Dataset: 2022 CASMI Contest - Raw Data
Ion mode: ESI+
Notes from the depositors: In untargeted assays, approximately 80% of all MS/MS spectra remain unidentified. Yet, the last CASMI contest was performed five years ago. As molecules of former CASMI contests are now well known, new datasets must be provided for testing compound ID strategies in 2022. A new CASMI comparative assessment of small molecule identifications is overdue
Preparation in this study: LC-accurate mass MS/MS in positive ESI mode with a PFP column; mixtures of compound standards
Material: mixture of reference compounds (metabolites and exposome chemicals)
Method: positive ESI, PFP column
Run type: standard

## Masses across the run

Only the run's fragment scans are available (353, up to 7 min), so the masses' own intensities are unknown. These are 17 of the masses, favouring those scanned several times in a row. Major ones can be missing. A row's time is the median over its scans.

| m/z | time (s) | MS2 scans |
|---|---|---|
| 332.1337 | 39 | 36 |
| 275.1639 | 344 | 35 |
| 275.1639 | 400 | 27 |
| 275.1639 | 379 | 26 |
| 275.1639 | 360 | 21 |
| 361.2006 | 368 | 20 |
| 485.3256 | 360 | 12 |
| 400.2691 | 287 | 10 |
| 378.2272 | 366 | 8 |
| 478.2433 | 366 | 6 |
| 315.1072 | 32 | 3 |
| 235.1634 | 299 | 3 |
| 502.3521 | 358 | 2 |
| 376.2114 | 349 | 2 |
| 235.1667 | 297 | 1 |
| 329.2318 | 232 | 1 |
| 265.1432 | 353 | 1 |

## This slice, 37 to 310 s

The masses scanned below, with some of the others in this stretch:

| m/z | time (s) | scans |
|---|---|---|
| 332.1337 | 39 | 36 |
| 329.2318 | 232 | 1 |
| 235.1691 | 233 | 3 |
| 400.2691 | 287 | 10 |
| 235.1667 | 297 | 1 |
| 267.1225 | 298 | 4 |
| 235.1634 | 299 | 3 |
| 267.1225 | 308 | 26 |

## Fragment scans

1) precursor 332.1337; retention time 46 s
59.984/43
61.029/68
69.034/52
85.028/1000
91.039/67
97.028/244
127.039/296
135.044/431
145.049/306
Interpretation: Composition C14H22NO8+; not identified further.
Assigned peaks: 145.049 C6H9O4+; 135.044 C8H7O2+; 127.039 C6H7O3+; 97.028 C5H5O2+; 91.039 C3H7O3+; 85.028 C4H5O2+; 69.034 C4H5O+; 61.029 C2H5O2+

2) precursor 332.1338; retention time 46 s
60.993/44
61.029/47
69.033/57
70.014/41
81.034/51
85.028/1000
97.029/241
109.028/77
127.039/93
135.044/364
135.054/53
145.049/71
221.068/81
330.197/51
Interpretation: Composition C14H22NO8+; not identified further.
Assigned peaks: 145.049 C6H9O4+; 135.044 C8H7O2+; 127.039 C6H7O3+; 109.028 C6H5O2+; 97.029 C5H5O2+; 85.028 C4H5O2+; 81.034 C5H5O+; 69.033 C4H5O+; 61.029 C2H5O2+; 60.993 CHO3+

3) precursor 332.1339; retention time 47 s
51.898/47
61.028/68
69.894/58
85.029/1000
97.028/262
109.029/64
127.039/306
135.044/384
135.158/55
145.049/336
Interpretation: Composition C14H22NO8+; not identified further.
Assigned peaks: 145.049 C6H9O4+; 135.044 C8H7O2+; 127.039 C6H7O3+; 109.029 C6H5O2+; 97.028 C5H5O2+; 85.029 C4H5O2+; 61.028 C2H5O2+

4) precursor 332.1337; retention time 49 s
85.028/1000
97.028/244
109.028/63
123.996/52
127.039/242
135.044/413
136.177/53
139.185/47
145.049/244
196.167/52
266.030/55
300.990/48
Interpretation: Composition C14H22NO8+; not identified further. Likely class: Organooxygen compounds.
Assigned peaks: 145.049 C6H9O4+; 135.044 C8H7O2+; 127.039 C6H7O3+; 109.028 C6H5O2+; 97.028 C5H5O2+; 85.028 C4H5O2+

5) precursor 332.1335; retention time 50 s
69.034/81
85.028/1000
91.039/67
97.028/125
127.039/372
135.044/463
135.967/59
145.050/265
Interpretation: Composition C14H22NO8+; not identified further. Likely class: Organooxygen compounds.
Assigned peaks: 145.050 C6H9O4+; 135.044 C8H7O2+; 127.039 C6H7O3+; 97.028 C5H5O2+; 91.039 C3H7O3+; 85.028 C4H5O2+; 69.034 C4H5O+

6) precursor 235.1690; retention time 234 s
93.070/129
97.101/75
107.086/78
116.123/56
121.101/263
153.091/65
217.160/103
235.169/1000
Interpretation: Composition C15H23O2+; not identified further.
Ranked candidates for C15H22O2 [M+H]+: CC(=CCCC1(C)C2CC3C(C2)C31C)C(=O)O, p=0.17; alpha-bergamotenoic acid, CC(=CCCC1(C)C2CC=C(C)C1C2)C(=O)O, p=0.04; CC(=CC(=O)CC1(C)C2CC3C(C2)C31C)CO (in silico), p=0.03; not listed, p=0.76
Assigned peaks: 235.169 precursor; 153.091 C9H13O2+ loss of C6H10; 121.101 C9H13+; 107.086 C8H11+; 97.101 C7H13+; 93.070 C7H9+

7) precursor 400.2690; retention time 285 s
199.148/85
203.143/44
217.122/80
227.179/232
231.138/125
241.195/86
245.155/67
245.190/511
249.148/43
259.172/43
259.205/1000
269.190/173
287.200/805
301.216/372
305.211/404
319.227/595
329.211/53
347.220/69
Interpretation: C21H38NO6+; most likely C21H34O6 as [M+NH4]+. No structure assigned.
Assigned peaks: 347.220 C21H31O4+ loss of 2 H2O + NH3; 329.211 C21H29O3+; 319.227 C20H31O3+; 305.211 C19H29O3+; 301.216 C20H29O2+; 287.200 C19H27O2+; 269.190 C19H25O+; 259.205 C18H27O+; 241.195 C18H25+; 217.122 C14H17O2+; 203.143 C14H19O+; 199.148 C15H19+

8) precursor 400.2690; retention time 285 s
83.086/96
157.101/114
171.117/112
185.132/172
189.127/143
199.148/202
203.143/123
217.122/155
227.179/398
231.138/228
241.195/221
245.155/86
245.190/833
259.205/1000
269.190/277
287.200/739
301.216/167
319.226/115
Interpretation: C21H38NO6+; most likely C21H34O6 as [M+NH4]+. No structure assigned.
Assigned peaks: 319.226 C20H31O3+; 301.216 C20H29O2+; 287.200 C19H27O2+; 269.190 C19H25O+; 259.205 C18H27O+; 241.195 C18H25+; 217.122 C14H17O2+; 203.143 C14H19O+; 199.148 C15H19+; 189.127 C13H17O+; 185.132 C14H17+; 171.117 C13H15+; 157.101 C12H13+; 83.086 C6H11+

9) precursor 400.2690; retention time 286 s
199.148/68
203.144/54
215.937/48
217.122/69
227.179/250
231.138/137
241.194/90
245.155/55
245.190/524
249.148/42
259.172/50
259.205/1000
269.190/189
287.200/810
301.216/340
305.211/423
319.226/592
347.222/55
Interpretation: C21H38NO6+; most likely C21H34O6 as [M+NH4]+. No structure assigned.
Assigned peaks: 347.222 C21H31O4+ loss of 2 H2O + NH3; 319.226 C20H31O3+; 305.211 C19H29O3+; 301.216 C20H29O2+; 287.200 C19H27O2+; 269.190 C19H25O+; 259.205 C18H27O+; 241.194 C18H25+; 217.122 C14H17O2+; 203.144 C14H19O+; 199.148 C15H19+

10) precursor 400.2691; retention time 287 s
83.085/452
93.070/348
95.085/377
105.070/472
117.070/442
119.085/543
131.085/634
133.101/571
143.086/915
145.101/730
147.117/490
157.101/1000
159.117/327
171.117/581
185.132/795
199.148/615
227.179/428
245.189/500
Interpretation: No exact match. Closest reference: a known compound, CC1CCC2(C)C(CC(O)C(O)C23CO3)C1(C)CCC1=CC(O)OC1=O ([M+NH4]+ 384.2381), shifted by +16.0313 (+CH4). (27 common, 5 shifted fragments) So [M+NH4]+ of C21H34O6. The link is tentative.
Assigned peaks: 199.148 C15H19+; 185.132 C14H17+; 171.117 C13H15+; 159.117 C12H15+; 157.101 C12H13+; 147.117 C11H15+; 145.101 C11H13+; 143.086 C11H11+; 133.101 C10H13+; 131.085 C10H11+; 119.085 C9H11+; 117.070 C9H9+; 105.070 C8H9+; 95.085 C7H11+; 93.070 C7H9+; 83.085 C6H11+

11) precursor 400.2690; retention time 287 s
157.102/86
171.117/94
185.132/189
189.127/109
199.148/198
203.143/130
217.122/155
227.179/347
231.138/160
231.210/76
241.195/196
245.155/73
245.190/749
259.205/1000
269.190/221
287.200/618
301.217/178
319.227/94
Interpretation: C21H38NO6+; most likely C21H34O6 as [M+NH4]+. No structure assigned.
Assigned peaks: 319.227 C20H31O3+; 301.217 C20H29O2+; 287.200 C19H27O2+; 269.190 C19H25O+; 259.205 C18H27O+; 241.195 C18H25+; 231.210 C17H27+; 217.122 C14H17O2+; 203.143 C14H19O+; 199.148 C15H19+; 189.127 C13H17O+; 185.132 C14H17+; 171.117 C13H15+; 157.102 C12H13+

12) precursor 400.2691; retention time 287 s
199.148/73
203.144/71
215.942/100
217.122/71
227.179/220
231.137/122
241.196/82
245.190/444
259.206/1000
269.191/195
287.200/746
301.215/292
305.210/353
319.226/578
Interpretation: C21H38NO6+; most likely C21H34O6 as [M+NH4]+. No structure assigned.
Assigned peaks: 319.226 C20H31O3+; 305.210 C19H29O3+; 301.215 C20H29O2+; 287.200 C19H27O2+; 269.191 C19H25O+; 259.206 C18H27O+; 217.122 C14H17O2+; 203.144 C14H19O+; 199.148 C15H19+

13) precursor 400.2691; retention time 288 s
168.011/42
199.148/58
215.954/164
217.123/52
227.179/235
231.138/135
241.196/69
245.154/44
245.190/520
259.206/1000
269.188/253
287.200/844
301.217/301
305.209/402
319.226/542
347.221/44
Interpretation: C21H38NO6+; most likely C21H34O6 as [M+NH4]+. No structure assigned.
Assigned peaks: 347.221 C21H31O4+ loss of 2 H2O + NH3; 319.226 C20H31O3+; 301.217 C20H29O2+; 287.200 C19H27O2+; 259.206 C18H27O+; 241.196 C18H25+; 217.123 C14H17O2+; 199.148 C15H19+

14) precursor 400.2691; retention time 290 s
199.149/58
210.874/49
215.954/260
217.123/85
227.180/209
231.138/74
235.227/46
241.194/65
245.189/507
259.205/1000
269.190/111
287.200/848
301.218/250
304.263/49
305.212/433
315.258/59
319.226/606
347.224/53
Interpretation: C21H38NO6+; most likely C21H34O6 as [M+NH4]+. No structure assigned.
Assigned peaks: 319.226 C20H31O3+; 305.212 C19H29O3+; 304.263 C20H34NO+ loss of CH4O5; 287.200 C19H27O2+; 269.190 C19H25O+; 259.205 C18H27O+; 217.123 C14H17O2+; 199.149 C15H19+

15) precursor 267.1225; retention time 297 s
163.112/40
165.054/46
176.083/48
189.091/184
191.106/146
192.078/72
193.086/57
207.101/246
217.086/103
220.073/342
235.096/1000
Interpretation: Composition C14H19O5+; not identified further.
Assigned peaks: 235.096 C13H15O4+ loss of CH4O; 220.073 C12H12O4+•; 217.086 C13H13O3+; 207.101 C12H15O3+ loss of C2H4O2; 193.086 C11H13O3+ loss of C3H6O2; 191.106 C12H15O2+ loss of C2H4O3; 189.091 C12H13O2+ loss of C2H6O3; 165.054 C9H9O3+; 163.112 C11H15O+

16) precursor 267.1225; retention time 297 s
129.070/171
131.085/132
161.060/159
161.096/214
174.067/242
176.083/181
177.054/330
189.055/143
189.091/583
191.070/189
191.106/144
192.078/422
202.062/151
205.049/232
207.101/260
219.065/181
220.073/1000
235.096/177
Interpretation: C14H19O5+; most likely C14H18O5 as [M+H]+. No structure assigned.
Assigned peaks: 235.096 C13H15O4+ loss of CH4O; 220.073 C12H12O4+•; 219.065 C12H11O4+; 207.101 C12H15O3+ loss of C2H4O2; 205.049 C11H9O4+; 202.062 C12H10O3+•; 192.078 C11H12O3+•; 191.106 C12H15O2+ loss of C2H4O3; 191.070 C11H11O3+ loss of C3H8O2; 189.091 C12H13O2+ loss of C2H6O3; 189.055 C11H9O3+; 177.054 C10H9O3+ loss of C4H10O2; 176.083 C11H12O2+•; 174.067 C11H10O2+•; 161.096 C11H13O+; 161.060 C10H9O2+; 131.085 C10H11+; 129.070 C10H9+

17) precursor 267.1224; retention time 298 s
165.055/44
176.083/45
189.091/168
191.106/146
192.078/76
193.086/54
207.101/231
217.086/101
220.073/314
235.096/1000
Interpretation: C14H19O5+; most likely C14H18O5 as [M+H]+. No structure assigned.
Assigned peaks: 235.096 C13H15O4+ loss of CH4O; 220.073 C12H12O4+•; 217.086 C13H13O3+; 207.101 C12H15O3+ loss of C2H4O2; 193.086 C11H13O3+ loss of C3H6O2; 191.106 C12H15O2+ loss of C2H4O3; 189.091 C12H13O2+ loss of C2H6O3; 165.055 C9H9O3+

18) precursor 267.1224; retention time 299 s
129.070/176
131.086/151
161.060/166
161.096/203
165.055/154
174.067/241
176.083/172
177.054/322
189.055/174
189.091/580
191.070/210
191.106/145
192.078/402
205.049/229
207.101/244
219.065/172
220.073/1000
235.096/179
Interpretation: Composition C14H19O5+; not identified further.
Assigned peaks: 235.096 C13H15O4+ loss of CH4O; 220.073 C12H12O4+•; 219.065 C12H11O4+; 207.101 C12H15O3+ loss of C2H4O2; 205.049 C11H9O4+; 192.078 C11H12O3+•; 191.106 C12H15O2+ loss of C2H4O3; 191.070 C11H11O3+ loss of C3H8O2; 189.091 C12H13O2+ loss of C2H6O3; 189.055 C11H9O3+; 177.054 C10H9O3+ loss of C4H10O2; 176.083 C11H12O2+•; 174.067 C11H10O2+•; 165.055 C9H9O3+; 161.096 C11H13O+; 161.060 C10H9O2+; 131.086 C10H11+; 129.070 C10H9+

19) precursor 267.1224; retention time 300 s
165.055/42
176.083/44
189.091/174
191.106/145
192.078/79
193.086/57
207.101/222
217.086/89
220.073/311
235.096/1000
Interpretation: C14H19O5+; most likely C14H18O5 as [M+H]+. No structure assigned.
Assigned peaks: 235.096 C13H15O4+ loss of CH4O; 220.073 C12H12O4+•; 217.086 C13H13O3+; 207.101 C12H15O3+ loss of C2H4O2; 193.086 C11H13O3+ loss of C3H6O2; 191.106 C12H15O2+ loss of C2H4O3; 189.091 C12H13O2+ loss of C2H6O3; 165.055 C9H9O3+

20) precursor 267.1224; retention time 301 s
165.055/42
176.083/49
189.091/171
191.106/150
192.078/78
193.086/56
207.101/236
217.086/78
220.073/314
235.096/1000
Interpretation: Composition C14H19O5+; not identified further.
Assigned peaks: 235.096 C13H15O4+ loss of CH4O; 220.073 C12H12O4+•; 217.086 C13H13O3+; 207.101 C12H15O3+ loss of C2H4O2; 193.086 C11H13O3+ loss of C3H6O2; 191.106 C12H15O2+ loss of C2H4O3; 189.091 C12H13O2+ loss of C2H6O3; 165.055 C9H9O3+

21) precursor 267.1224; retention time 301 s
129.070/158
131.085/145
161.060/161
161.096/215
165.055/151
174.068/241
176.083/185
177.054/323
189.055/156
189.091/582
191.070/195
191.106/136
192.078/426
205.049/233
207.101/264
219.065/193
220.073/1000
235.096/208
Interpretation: C14H19O5+; most likely C14H18O5 as [M+H]+. No structure assigned.
Assigned peaks: 235.096 C13H15O4+ loss of CH4O; 220.073 C12H12O4+•; 219.065 C12H11O4+; 207.101 C12H15O3+ loss of C2H4O2; 205.049 C11H9O4+; 192.078 C11H12O3+•; 191.106 C12H15O2+ loss of C2H4O3; 191.070 C11H11O3+ loss of C3H8O2; 189.091 C12H13O2+ loss of C2H6O3; 189.055 C11H9O3+; 177.054 C10H9O3+ loss of C4H10O2; 176.083 C11H12O2+•; 174.068 C11H10O2+•; 165.055 C9H9O3+; 161.096 C11H13O+; 161.060 C10H9O2+; 131.085 C10H11+; 129.070 C10H9+

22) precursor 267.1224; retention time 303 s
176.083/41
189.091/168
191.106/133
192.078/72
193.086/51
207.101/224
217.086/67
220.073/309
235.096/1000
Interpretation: Composition C14H19O5+; not identified further.
Assigned peaks: 235.096 C13H15O4+ loss of CH4O; 220.073 C12H12O4+•; 217.086 C13H13O3+; 207.101 C12H15O3+ loss of C2H4O2; 193.086 C11H13O3+ loss of C3H6O2; 191.106 C12H15O2+ loss of C2H4O3; 189.091 C12H13O2+ loss of C2H6O3

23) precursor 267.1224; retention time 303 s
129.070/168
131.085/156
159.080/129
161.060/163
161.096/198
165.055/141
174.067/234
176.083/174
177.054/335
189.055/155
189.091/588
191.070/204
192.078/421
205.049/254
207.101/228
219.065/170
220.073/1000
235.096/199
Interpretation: C14H19O5+; most likely C14H18O5 as [M+H]+. No structure assigned.
Assigned peaks: 235.096 C13H15O4+ loss of CH4O; 220.073 C12H12O4+•; 219.065 C12H11O4+; 207.101 C12H15O3+ loss of C2H4O2; 205.049 C11H9O4+; 192.078 C11H12O3+•; 191.070 C11H11O3+ loss of C3H8O2; 189.091 C12H13O2+ loss of C2H6O3; 189.055 C11H9O3+; 177.054 C10H9O3+ loss of C4H10O2; 176.083 C11H12O2+•; 174.067 C11H10O2+•; 165.055 C9H9O3+; 161.096 C11H13O+; 161.060 C10H9O2+; 159.080 C11H11O+; 131.085 C10H11+; 129.070 C10H9+

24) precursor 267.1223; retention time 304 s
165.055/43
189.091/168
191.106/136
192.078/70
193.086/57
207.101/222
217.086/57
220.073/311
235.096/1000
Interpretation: Composition C14H19O5+; not identified further.
Assigned peaks: 235.096 C13H15O4+ loss of CH4O; 220.073 C12H12O4+•; 217.086 C13H13O3+; 207.101 C12H15O3+ loss of C2H4O2; 193.086 C11H13O3+ loss of C3H6O2; 191.106 C12H15O2+ loss of C2H4O3; 189.091 C12H13O2+ loss of C2H6O3; 165.055 C9H9O3+

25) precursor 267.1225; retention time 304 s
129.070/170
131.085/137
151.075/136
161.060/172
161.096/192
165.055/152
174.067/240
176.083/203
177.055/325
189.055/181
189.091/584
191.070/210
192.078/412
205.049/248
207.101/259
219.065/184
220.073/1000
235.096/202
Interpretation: C14H19O5+; most likely C14H18O5 as [M+H]+. No structure assigned.
Assigned peaks: 235.096 C13H15O4+ loss of CH4O; 220.073 C12H12O4+•; 219.065 C12H11O4+; 207.101 C12H15O3+ loss of C2H4O2; 205.049 C11H9O4+; 192.078 C11H12O3+•; 191.070 C11H11O3+ loss of C3H8O2; 189.091 C12H13O2+ loss of C2H6O3; 189.055 C11H9O3+; 177.055 C10H9O3+ loss of C4H10O2; 176.083 C11H12O2+•; 174.067 C11H10O2+•; 165.055 C9H9O3+; 161.096 C11H13O+; 161.060 C10H9O2+; 151.075 C9H11O2+; 131.085 C10H11+; 129.070 C10H9+

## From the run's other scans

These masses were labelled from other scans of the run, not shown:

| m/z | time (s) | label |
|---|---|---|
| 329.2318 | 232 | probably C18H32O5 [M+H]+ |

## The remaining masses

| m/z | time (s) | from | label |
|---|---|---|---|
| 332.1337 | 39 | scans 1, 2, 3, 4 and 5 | C14H22NO8+ |
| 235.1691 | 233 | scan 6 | C15H23O2+ |
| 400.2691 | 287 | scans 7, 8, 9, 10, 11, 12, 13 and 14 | probably C21H34O6 [M+NH4]+ |
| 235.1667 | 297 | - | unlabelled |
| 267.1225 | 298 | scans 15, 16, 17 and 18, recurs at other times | probably C14H18O5 [M+H]+ (perhaps background, or a peak's tail) |
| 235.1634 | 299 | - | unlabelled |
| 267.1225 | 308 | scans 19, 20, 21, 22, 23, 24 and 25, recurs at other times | probably C14H18O5 [M+H]+ (perhaps background, or a peak's tail) |